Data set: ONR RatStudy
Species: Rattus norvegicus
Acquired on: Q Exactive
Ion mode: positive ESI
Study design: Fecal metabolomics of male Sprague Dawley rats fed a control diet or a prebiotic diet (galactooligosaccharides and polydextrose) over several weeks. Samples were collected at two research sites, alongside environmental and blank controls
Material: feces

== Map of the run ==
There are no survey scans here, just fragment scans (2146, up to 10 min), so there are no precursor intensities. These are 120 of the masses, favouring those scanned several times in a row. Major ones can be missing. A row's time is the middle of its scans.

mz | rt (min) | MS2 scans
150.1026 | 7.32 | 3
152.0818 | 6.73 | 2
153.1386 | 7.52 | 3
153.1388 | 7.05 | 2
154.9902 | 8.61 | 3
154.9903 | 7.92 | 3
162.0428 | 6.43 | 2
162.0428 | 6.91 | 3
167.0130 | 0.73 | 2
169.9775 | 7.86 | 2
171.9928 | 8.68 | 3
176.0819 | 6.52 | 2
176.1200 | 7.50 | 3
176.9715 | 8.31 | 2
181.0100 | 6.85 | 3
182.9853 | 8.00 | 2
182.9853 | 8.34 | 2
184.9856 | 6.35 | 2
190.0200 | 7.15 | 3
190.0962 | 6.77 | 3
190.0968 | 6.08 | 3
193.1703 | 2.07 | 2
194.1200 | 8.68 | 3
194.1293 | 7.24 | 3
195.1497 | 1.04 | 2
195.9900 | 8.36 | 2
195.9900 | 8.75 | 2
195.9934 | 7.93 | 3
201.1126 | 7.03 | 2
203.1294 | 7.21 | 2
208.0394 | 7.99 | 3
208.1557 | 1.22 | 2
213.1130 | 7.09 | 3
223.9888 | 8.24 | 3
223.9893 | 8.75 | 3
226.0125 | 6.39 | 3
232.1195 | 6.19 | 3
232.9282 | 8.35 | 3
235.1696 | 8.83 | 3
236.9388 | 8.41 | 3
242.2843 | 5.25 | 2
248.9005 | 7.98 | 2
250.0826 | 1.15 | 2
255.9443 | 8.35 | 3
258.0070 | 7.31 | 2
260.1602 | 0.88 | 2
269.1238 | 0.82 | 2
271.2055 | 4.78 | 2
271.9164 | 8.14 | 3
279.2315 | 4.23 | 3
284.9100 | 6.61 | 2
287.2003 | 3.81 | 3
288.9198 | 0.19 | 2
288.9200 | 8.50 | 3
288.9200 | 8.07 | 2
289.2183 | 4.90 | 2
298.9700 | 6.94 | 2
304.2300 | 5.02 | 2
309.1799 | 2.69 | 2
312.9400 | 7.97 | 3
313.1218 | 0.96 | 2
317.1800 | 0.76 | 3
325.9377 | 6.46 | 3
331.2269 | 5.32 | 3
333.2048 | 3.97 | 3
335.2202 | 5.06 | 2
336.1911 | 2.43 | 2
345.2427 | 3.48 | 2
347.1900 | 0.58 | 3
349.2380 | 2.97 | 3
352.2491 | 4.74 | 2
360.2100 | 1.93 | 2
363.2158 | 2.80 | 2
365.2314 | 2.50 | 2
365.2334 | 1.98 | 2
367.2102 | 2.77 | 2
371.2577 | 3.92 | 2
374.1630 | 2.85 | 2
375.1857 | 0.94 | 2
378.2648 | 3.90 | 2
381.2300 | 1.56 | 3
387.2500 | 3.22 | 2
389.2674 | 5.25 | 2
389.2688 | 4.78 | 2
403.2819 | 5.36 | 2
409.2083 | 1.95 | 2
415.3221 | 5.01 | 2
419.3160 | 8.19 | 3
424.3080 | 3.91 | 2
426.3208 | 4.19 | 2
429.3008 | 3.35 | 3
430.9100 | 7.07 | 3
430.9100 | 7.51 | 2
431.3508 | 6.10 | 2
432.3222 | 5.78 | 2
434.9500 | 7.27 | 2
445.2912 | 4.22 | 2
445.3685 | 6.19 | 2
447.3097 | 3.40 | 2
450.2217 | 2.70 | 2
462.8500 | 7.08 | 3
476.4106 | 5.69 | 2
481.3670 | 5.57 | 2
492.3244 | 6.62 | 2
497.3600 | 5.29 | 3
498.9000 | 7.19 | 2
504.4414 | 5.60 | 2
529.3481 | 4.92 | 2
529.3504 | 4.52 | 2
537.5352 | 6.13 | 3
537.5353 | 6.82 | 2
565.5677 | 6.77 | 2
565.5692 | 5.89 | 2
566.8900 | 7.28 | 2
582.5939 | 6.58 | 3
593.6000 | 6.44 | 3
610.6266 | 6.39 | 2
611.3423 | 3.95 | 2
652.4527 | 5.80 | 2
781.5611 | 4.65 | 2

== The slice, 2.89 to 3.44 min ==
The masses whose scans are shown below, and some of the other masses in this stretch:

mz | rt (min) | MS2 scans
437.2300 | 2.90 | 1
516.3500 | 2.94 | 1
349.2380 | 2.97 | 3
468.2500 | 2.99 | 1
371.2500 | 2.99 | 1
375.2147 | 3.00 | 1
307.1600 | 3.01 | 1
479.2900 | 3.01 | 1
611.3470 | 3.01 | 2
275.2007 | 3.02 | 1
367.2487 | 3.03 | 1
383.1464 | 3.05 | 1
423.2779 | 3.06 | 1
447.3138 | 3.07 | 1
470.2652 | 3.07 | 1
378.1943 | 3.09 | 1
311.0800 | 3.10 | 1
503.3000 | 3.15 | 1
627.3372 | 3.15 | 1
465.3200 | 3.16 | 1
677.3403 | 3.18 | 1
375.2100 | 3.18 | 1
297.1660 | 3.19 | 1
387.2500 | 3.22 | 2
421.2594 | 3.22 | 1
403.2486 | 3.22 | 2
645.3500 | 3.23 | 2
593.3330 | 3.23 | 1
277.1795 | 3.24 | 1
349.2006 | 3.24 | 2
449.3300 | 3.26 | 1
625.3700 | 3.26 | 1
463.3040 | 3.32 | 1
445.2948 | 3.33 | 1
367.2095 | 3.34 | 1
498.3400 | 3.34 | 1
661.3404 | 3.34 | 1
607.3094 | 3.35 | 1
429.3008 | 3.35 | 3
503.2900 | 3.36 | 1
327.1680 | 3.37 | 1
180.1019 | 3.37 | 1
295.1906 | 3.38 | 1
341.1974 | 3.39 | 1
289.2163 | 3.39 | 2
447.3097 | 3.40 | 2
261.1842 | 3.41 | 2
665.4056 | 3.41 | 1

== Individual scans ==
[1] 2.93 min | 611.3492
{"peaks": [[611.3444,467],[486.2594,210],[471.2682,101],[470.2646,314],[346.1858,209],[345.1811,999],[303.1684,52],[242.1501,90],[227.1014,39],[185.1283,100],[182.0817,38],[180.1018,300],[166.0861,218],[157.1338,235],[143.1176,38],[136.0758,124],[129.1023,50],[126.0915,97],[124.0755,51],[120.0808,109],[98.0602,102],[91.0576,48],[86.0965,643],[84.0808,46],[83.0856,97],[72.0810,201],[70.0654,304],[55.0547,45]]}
Ion C33H47N4O7+, likely [M+H]+ of C33H46N4O7; structure open. Confidence 0.77.
Fragment ions:
- m/z 55.0547 C4H7+
- m/z 70.0654 C4H8N+
- m/z 72.0810 C4H10N+
- m/z 83.0856 C6H11+
- m/z 84.0808 C5H10N+
- m/z 86.0965 C5H12N+
- m/z 98.0602 C5H8NO+
- m/z 120.0808 C8H10N+
- m/z 124.0755 C7H10NO+
- m/z 126.0915 C7H12NO+
- m/z 129.1023 C6H13N2O+
- m/z 136.0758 C8H10NO+
- m/z 157.1338 C8H17N2O+
- m/z 166.0861 C9H12NO2+
- m/z 180.1018 C10H14NO2+
- m/z 185.1283 C9H17N2O2+
- m/z 242.1501 C11H20N3O3+
- m/z 345.1811 C19H25N2O4+
- m/z 470.2646 C26H36N3O5+
- m/z 486.2594 C26H36N3O6+
- m/z 611.3444 C33H47N4O7+ (precursor)

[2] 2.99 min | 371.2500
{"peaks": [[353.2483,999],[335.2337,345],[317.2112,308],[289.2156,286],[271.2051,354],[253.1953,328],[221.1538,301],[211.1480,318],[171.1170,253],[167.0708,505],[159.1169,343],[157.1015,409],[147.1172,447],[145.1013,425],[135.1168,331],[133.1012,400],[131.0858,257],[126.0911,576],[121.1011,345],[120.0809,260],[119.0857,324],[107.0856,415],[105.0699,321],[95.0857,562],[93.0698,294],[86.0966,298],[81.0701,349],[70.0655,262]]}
Small ions: 171.1170 C13H15+, 159.1169 C12H15+, 157.1015 C12H13+, 147.1172 C11H15+, 145.1013 C11H13+, 135.1168 C10H15+, 133.1012 C10H13+, 131.0858 C10H11+, 121.1011 C9H13+, 120.0809 C8H10N+, 119.0857 C9H11+, 107.0856 C8H11+, 105.0699 C8H9+, 95.0857 C7H11+, 93.0698 C7H9+, 86.0966 C5H12N+, 81.0701 C6H9+, 70.0655 C4H8N+.

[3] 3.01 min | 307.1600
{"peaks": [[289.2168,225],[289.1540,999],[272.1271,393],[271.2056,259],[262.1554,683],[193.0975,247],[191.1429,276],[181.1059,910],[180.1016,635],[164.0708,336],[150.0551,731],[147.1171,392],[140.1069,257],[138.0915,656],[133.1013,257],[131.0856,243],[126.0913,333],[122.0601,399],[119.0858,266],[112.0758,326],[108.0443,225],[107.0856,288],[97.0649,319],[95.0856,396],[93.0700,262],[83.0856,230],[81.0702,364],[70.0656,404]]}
Small ions: 107.0856 C8H11+, 95.0856 C7H11+, 93.0700 C7H9+, 83.0856 C6H11+, 81.0702 C6H9+, 70.0656 C4H8N+.

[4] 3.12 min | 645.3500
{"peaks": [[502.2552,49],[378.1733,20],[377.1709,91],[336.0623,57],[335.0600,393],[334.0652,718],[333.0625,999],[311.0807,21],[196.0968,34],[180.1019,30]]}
Ion C33H49N4O9+, likely [M+H]+ of C33H48N4O9; structure open. This scan alone may not settle the call. Confidence 0.70.
Fragment ions:
- m/z 377.1709 C19H25N2O6+
- m/z 502.2552 C26H36N3O7+

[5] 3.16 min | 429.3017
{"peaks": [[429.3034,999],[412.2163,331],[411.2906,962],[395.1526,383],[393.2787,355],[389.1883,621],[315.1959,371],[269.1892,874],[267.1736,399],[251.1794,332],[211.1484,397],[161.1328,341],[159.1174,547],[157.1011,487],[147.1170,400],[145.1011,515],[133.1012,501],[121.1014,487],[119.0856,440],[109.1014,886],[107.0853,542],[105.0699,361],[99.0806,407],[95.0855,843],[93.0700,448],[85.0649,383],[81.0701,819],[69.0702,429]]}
Losses from the precursor: H2O to 411.2906. Small ions: 161.1328 C12H17+, 159.1174 C12H15+, 157.1011 C12H13+, 147.1170 C11H15+, 145.1011 C11H13+, 133.1012 C10H13+, 121.1014 C9H13+, 119.0856 C9H11+, 109.1014 C8H13+, 107.0853 C8H11+, 105.0699 C8H9+, 95.0855 C7H11+, 93.0700 C7H9+, 81.0701 C6H9+, 69.0702 C5H9+.

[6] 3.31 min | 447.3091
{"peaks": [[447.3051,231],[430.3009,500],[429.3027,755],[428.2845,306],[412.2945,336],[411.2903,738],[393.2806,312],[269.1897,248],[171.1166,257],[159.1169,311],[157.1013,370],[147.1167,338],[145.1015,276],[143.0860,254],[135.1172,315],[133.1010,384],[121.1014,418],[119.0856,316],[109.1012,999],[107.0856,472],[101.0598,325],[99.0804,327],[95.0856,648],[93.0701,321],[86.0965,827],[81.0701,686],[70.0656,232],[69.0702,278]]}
Losses from the precursor: 2 H2O to 411.2903. Small ions: 171.1166 C13H15+, 159.1169 C12H15+, 157.1013 C12H13+, 147.1167 C11H15+, 145.1015 C11H13+, 143.0860 C11H11+, 135.1172 C10H15+, 133.1010 C10H13+, 121.1014 C9H13+, 119.0856 C9H11+, 109.1012 C8H13+, 107.0856 C8H11+, 95.0856 C7H11+, 93.0701 C7H9+, 86.0965 C5H12N+, 81.0701 C6H9+, 70.0656 C4H8N+, 69.0702 C5H9+.

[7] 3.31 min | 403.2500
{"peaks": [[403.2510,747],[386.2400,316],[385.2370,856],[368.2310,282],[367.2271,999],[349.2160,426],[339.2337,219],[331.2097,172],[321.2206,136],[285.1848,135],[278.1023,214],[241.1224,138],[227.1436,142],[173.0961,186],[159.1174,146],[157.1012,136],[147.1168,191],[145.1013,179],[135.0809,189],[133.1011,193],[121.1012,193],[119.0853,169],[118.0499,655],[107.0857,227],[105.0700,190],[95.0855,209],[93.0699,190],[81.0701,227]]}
Losses from the precursor: CH2O2 + H2O to 339.2337. Small ions: 159.1174 C12H15+, 157.1012 C12H13+, 147.1168 C11H15+, 145.1013 C11H13+, 135.0809 C9H11O+, 133.1011 C10H13+, 121.1012 C9H13+, 119.0853 C9H11+, 118.0499 C4H8NO3+, 107.0857 C8H11+, 105.0700 C8H9+, 95.0855 C7H11+, 93.0699 C7H9+, 81.0701 C6H9+.

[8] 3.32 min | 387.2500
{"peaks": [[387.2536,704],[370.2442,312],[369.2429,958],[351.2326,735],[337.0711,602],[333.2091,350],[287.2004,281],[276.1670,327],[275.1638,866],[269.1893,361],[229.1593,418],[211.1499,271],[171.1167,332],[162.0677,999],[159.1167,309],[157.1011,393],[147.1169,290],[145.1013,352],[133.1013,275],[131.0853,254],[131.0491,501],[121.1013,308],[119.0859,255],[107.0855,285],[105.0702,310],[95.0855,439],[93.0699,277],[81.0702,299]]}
Best ion formula, uncertain: C22H36NaO4+. Confidence 0.76.
Fragment ions:
- m/z 81.0702 C6H9+
- m/z 93.0699 C7H9+
- m/z 95.0855 C7H11+
- m/z 105.0702 C8H9+
- m/z 107.0855 C8H11+
- m/z 119.0859 C9H11+
- m/z 121.1013 C9H13+
- m/z 131.0491 C9H7O+
- m/z 131.0853 C10H11+
- m/z 133.1013 C10H13+
- m/z 145.1013 C11H13+
- m/z 147.1169 C11H15+
- m/z 157.1011 C12H13+
- m/z 159.1167 C12H15+
- m/z 162.0677 C10H10O2+•
- m/z 171.1167 C13H15+
- m/z 229.1593 C16H21O+
- m/z 287.2004 C19H27O2+
- m/z 387.2536 C22H36NaO4+ (precursor)

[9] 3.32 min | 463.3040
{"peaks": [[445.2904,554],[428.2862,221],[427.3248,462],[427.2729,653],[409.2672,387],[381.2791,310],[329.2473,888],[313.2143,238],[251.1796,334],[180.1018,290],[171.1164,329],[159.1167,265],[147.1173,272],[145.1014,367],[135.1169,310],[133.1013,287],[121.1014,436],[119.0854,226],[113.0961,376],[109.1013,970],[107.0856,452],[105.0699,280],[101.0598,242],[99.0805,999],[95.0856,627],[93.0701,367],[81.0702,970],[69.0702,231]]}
Composition C27H43O6+; not identified further. This scan alone may not settle the call. Confidence 0.97.
Fragment ions:
- m/z 69.0702 C5H9+
- m/z 81.0702 C6H9+
- m/z 93.0701 C7H9+
- m/z 95.0856 C7H11+
- m/z 99.0805 C6H11O+
- m/z 101.0598 C5H9O2+
- m/z 105.0699 C8H9+
- m/z 107.0856 C8H11+
- m/z 109.1013 C8H13+
- m/z 113.0961 C7H13O+
- m/z 119.0854 C9H11+
- m/z 121.1014 C9H13+
- m/z 133.1013 C10H13+
- m/z 135.1169 C10H15+
- m/z 145.1014 C11H13+
- m/z 147.1173 C11H15+
- m/z 159.1167 C12H15+
- m/z 171.1164 C13H15+
- m/z 251.1796 C19H23+
- m/z 329.2473 C22H33O2+
- m/z 381.2791 C26H37O2+

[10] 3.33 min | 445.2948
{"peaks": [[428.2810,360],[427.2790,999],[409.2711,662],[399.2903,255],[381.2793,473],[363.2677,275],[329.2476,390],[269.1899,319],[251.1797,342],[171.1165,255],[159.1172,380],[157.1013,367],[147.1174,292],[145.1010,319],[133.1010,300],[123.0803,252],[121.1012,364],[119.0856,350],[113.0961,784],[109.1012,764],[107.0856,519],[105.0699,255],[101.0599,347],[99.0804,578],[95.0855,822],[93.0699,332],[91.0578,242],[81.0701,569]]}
Composition C27H41O5+; not identified further. Confidence 0.99.
Fragment ions:
- m/z 81.0701 C6H9+
- m/z 93.0699 C7H9+
- m/z 95.0855 C7H11+
- m/z 99.0804 C6H11O+
- m/z 101.0599 C5H9O2+
- m/z 105.0699 C8H9+
- m/z 107.0856 C8H11+
- m/z 109.1012 C8H13+
- m/z 113.0961 C7H13O+
- m/z 119.0856 C9H11+
- m/z 121.1012 C9H13+
- m/z 123.0803 C8H11O+
- m/z 133.1010 C10H13+
- m/z 145.1010 C11H13+
- m/z 147.1174 C11H15+
- m/z 157.1013 C12H13+
- m/z 159.1172 C12H15+
- m/z 171.1165 C13H15+
- m/z 251.1797 C19H23+
- m/z 269.1899 C19H25O+
- m/z 329.2476 C22H33O2+
- m/z 363.2677 C26H35O+
- m/z 381.2793 C26H37O2+ (loss of CH2O2 + H2O)
- m/z 399.2903 C26H39O3+ (loss of CH2O2)

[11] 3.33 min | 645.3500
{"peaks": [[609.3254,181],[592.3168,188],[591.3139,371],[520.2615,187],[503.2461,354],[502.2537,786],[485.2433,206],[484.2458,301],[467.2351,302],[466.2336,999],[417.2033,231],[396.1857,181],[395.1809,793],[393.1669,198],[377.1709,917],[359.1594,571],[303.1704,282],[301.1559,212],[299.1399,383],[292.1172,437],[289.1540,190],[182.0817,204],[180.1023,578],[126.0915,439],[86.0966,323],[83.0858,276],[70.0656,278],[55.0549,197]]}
Best ion formula, uncertain: C33H49N4O9+. This ion alone may not settle the call. Confidence 0.80.
Fragment ions:
- m/z 55.0549 C4H7+
- m/z 70.0656 C4H8N+
- m/z 83.0858 C6H11+
- m/z 86.0966 C5H12N+
- m/z 126.0915 C7H12NO+
- m/z 180.1023 C10H14NO2+
- m/z 182.0817 C9H12NO3+
- m/z 289.1540 C16H21N2O3+
- m/z 292.1172 C15H18NO5+
- m/z 299.1399 C17H19N2O3+
- m/z 301.1559 C17H21N2O3+
- m/z 303.1704 C17H23N2O3+
- m/z 359.1594 C19H23N2O5+
- m/z 377.1709 C19H25N2O6+
- m/z 393.1669 C19H25N2O7+
- m/z 395.1809 C19H27N2O7+
- m/z 417.2033 C22H29N2O6+
- m/z 466.2336 C26H32N3O5+
- m/z 485.2433 C30H33N2O4+
- m/z 502.2537 C26H36N3O7+
- m/z 503.2461 C31H35O6+
- m/z 591.3139 C30H45N3O9+•
- m/z 609.3254 C33H45N4O7+ (loss of 2 H2O)

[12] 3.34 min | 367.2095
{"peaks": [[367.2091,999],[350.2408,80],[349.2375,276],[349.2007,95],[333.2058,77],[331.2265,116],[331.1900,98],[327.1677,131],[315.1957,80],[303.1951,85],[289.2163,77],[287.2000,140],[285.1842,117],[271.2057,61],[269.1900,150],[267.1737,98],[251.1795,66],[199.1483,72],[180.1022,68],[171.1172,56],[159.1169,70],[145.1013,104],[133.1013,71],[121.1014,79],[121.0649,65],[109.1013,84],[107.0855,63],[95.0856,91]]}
Composition C20H31O6+; not identified further. This scan alone may not settle the call. Confidence 0.92.
Fragment ions:
- m/z 95.0856 C7H11+
- m/z 107.0855 C8H11+
- m/z 109.1013 C8H13+
- m/z 121.0649 C8H9O+
- m/z 121.1014 C9H13+
- m/z 133.1013 C10H13+
- m/z 145.1013 C11H13+
- m/z 159.1169 C12H15+
- m/z 171.1172 C13H15+
- m/z 199.1483 C15H19+
- m/z 251.1795 C19H23+
- m/z 267.1737 C19H23O+
- m/z 269.1900 C19H25O+
- m/z 271.2057 C19H27O+ (loss of CH4O5)
- m/z 285.1842 C19H25O2+
- m/z 287.2000 C19H27O2+ (loss of CH4O4)
- m/z 289.2163 C19H29O2+ (loss of CH2O4)
- m/z 303.1951 C19H27O3+ (loss of CH2O2 + H2O)
- m/z 331.1900 C20H27O4+ (loss of 2 H2O)
- m/z 349.2007 C20H29O5+ (loss of H2O)
- m/z 367.2091 C20H31O6+ (precursor)

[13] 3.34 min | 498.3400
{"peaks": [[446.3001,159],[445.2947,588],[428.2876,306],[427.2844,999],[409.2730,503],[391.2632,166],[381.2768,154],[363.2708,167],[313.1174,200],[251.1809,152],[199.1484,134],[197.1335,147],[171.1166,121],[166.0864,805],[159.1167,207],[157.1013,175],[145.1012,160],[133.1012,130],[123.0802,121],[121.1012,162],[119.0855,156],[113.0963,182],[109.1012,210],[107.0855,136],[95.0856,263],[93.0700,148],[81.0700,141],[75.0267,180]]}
Best ion formula, uncertain: C27H48NO7+. This scan alone may not settle the call. Confidence 0.79.
Fragment ions:
- m/z 81.0700 C6H9+
- m/z 93.0700 C7H9+
- m/z 95.0856 C7H11+
- m/z 107.0855 C8H11+
- m/z 109.1012 C8H13+
- m/z 113.0963 C7H13O+
- m/z 119.0855 C9H11+
- m/z 121.1012 C9H13+
- m/z 123.0802 C8H11O+
- m/z 133.1012 C10H13+
- m/z 145.1012 C11H13+
- m/z 157.1013 C12H13+
- m/z 159.1167 C12H15+
- m/z 166.0864 C9H12NO2+
- m/z 171.1166 C13H15+
- m/z 197.1335 C15H17+
- m/z 199.1484 C15H19+
- m/z 251.1809 C19H23+
- m/z 363.2708 C26H35O+
- m/z 381.2768 C26H37O2+
- m/z 409.2730 C27H37O3+
- m/z 427.2844 C27H39O4+
- m/z 445.2947 C27H41O5+ (loss of 2 H2O + NH3)

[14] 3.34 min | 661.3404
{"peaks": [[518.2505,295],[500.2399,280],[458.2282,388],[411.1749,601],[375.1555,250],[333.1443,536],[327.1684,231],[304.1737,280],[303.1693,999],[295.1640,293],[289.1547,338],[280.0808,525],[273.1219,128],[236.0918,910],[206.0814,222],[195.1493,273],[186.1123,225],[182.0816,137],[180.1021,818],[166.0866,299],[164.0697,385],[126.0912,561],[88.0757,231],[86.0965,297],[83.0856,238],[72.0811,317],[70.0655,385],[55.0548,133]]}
Best ion formula, uncertain: C33H49N4O10+. Confidence 0.70.
Fragment ions:
- m/z 55.0548 C4H7+
- m/z 70.0655 C4H8N+
- m/z 72.0811 C4H10N+
- m/z 83.0856 C6H11+
- m/z 86.0965 C5H12N+
- m/z 88.0757 C4H10NO+
- m/z 126.0912 C7H12NO+
- m/z 166.0866 C9H12NO2+
- m/z 180.1021 C10H14NO2+
- m/z 182.0816 C9H12NO3+
- m/z 186.1123 C9H16NO3+
- m/z 195.1493 C11H19N2O+
- m/z 206.0814 C11H12NO3+
- m/z 236.0918 C12H14NO4+
- m/z 273.1219 C15H17N2O3+
- m/z 280.0808 C13H14NO6+
- m/z 289.1547 C16H21N2O3+
- m/z 295.1640 C15H23N2O4+
- m/z 303.1693 C17H23N2O3+
- m/z 333.1443 C17H21N2O5+
- m/z 375.1555 C19H23N2O6+
- m/z 458.2282 C24H32N3O6+
- m/z 500.2399 C26H34N3O7+
- m/z 518.2505 C26H36N3O8+

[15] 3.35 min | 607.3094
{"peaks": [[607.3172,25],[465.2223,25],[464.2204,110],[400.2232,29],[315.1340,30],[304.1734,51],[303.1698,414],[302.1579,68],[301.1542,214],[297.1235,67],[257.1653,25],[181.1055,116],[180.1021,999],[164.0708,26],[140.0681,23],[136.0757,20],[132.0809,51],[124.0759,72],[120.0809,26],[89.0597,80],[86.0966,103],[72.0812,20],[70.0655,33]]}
Best ion formula, uncertain: C33H43N4O7+. Confidence 0.72.
Fragment ions:
- m/z 86.0966 C5H12N+
- m/z 124.0759 C7H10NO+
- m/z 132.0809 C9H10N+
- m/z 180.1021 C10H14NO2+
- m/z 297.1235 C17H17N2O3+
- m/z 301.1542 C17H21N2O3+
- m/z 303.1698 C17H23N2O3+
- m/z 607.3172 C33H43N4O7+ (precursor)

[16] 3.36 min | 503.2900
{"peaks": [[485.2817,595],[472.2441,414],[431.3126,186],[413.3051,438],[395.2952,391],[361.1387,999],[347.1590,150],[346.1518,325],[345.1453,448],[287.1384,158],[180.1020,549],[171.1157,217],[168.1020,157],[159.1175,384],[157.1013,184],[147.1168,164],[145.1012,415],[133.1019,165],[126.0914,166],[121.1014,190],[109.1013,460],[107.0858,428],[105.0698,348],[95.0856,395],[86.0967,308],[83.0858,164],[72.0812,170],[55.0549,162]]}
Losses from the precursor: H2O to 485.2817. Small ions: 159.1175 C12H15+, 157.1013 C12H13+, 147.1168 C11H15+, 145.1012 C11H13+, 133.1019 C10H13+, 121.1014 C9H13+, 109.1013 C8H13+, 107.0858 C8H11+, 105.0698 C8H9+, 95.0856 C7H11+, 86.0967 C5H12N+, 83.0858 C6H11+, 72.0812 C4H10N+, 55.0549 C4H7+.

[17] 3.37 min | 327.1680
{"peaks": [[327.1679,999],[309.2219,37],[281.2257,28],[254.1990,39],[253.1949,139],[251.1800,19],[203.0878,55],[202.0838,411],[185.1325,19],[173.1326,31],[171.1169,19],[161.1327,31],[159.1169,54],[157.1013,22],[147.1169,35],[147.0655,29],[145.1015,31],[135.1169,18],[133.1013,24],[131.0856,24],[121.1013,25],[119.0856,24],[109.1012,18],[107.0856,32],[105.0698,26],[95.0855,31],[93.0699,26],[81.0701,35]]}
Small ions: 173.1326 C13H17+, 161.1327 C12H17+, 159.1169 C12H15+, 157.1013 C12H13+, 147.1169 C11H15+, 145.1015 C11H13+, 133.1013 C10H13+, 131.0856 C10H11+, 121.1013 C9H13+, 119.0856 C9H11+, 107.0856 C8H11+, 105.0698 C8H9+, 95.0855 C7H11+, 93.0699 C7H9+, 81.0701 C6H9+.

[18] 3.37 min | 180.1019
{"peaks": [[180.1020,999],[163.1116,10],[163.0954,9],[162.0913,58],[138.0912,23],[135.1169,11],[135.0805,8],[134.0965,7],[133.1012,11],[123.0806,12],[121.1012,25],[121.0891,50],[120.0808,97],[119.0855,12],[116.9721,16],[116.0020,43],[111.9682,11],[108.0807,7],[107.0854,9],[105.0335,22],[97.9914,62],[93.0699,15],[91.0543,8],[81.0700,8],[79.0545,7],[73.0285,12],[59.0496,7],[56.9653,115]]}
Composition C10H14NO2+; not identified further. Confidence 0.99.
Fragment ions:
- m/z 59.0496 C3H7O+
- m/z 73.0285 C3H5O2+
- m/z 79.0545 C6H7+
- m/z 81.0700 C6H9+ (loss of C4H5NO2)
- m/z 91.0543 C7H7+ (loss of C3H7NO2)
- m/z 93.0699 C7H9+ (loss of C3H5NO2)
- m/z 105.0335 C7H5O+ (loss of C3H9NO)
- m/z 107.0854 C8H11+ (loss of C2H3NO2)
- m/z 108.0807 C7H10N+ (loss of C3H4O2)
- m/z 119.0855 C9H11+ (loss of CH3NO2)
- m/z 120.0808 C8H10N+ (loss of C2H4O2)
- m/z 121.0891 C8H11N+•
- m/z 121.1012 C9H13+ (loss of CHNO2)
- m/z 123.0806 C8H11O+ (loss of C2H3NO)
- m/z 134.0965 C9H12N+ (loss of CH2O2)
- m/z 135.0805 C9H11O+ (loss of CH3NO)
- m/z 138.0912 C8H12NO+ (loss of C2H2O)
- m/z 162.0913 C10H12NO+ (loss of H2O)
- m/z 180.1020 C10H14NO2+ (precursor)

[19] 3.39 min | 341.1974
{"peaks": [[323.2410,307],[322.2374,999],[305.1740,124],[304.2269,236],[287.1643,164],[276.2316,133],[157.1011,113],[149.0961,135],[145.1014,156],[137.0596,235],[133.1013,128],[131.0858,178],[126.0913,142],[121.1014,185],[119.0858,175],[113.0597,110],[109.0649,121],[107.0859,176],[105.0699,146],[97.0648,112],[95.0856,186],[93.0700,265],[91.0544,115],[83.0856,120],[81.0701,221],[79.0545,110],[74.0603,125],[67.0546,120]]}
Best ion formula, uncertain: C18H29O6+. This ion alone may not settle the call. Confidence 0.50.
Fragment ions:
- m/z 67.0546 C5H7+
- m/z 79.0545 C6H7+
- m/z 81.0701 C6H9+
- m/z 83.0856 C6H11+
- m/z 91.0544 C7H7+
- m/z 93.0700 C7H9+
- m/z 95.0856 C7H11+
- m/z 97.0648 C6H9O+
- m/z 105.0699 C8H9+
- m/z 107.0859 C8H11+
- m/z 109.0649 C7H9O+
- m/z 113.0597 C6H9O2+
- m/z 119.0858 C9H11+
- m/z 121.1014 C9H13+
- m/z 131.0858 C10H11+
- m/z 133.1013 C10H13+
- m/z 137.0596 C8H9O2+
- m/z 145.1014 C11H13+
- m/z 149.0961 C10H13O+
- m/z 157.1011 C12H13+
- m/z 287.1643 C18H23O3+ (loss of 3 H2O)
- m/z 305.1740 C18H25O4+ (loss of 2 H2O)

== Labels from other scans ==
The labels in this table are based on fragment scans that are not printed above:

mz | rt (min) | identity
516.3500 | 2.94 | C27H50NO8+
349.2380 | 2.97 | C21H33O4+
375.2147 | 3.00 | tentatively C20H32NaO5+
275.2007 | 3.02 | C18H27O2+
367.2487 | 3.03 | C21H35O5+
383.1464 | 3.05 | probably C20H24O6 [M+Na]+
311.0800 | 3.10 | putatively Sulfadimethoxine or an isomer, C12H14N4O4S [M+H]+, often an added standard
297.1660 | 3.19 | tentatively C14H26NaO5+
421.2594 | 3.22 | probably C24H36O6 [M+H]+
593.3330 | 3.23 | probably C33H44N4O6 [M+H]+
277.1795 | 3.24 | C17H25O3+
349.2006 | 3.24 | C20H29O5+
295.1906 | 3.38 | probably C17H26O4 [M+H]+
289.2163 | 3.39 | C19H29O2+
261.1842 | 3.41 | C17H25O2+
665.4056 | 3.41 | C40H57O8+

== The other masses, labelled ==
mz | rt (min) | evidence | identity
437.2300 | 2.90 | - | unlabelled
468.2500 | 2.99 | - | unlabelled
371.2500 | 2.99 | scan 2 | unlabelled
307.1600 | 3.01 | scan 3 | unlabelled
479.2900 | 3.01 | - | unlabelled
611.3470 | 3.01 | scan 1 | probably C33H46N4O7 [M+H]+
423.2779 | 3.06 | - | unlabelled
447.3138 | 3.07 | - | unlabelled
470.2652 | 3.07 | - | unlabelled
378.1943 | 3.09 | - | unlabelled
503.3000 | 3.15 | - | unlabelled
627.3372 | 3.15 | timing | probably [M+H-H2O]+ of the molecule that gives 645.3500 (C33H48N4O9)
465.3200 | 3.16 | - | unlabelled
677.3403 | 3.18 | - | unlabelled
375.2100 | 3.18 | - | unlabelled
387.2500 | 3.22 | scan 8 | tentatively C22H36NaO4+
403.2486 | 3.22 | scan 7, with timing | probably [M+H-H2O]+ of the molecule that gives 421.2594 (C24H36O6)
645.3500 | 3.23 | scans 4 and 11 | probably C33H48N4O9 [M+H]+
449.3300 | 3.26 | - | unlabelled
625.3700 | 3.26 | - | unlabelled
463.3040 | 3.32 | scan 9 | probably C27H43O6+
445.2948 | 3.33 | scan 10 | C27H41O5+
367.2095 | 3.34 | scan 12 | probably C20H31O6+
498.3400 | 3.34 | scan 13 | tentatively C27H48NO7+
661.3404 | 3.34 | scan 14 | tentatively C33H49N4O10+
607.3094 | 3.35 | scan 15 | tentatively C33H43N4O7+
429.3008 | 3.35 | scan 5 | unlabelled
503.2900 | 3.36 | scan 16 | unlabelled
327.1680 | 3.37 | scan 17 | unlabelled
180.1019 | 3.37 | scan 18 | C10H14NO2+
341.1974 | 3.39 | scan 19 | tentatively C18H29O6+
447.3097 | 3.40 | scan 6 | unlabelled

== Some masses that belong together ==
- At 3.22 min, 2 masses probably come from one molecule, C24H36O6: 421.2594 [M+H]+ and 403.2486 [M+H-H2O]+.
- At 3.23 min, 2 masses probably come from one molecule, C33H48N4O9: 645.3500 [M+H]+ and 627.3372 [M+H-H2O]+.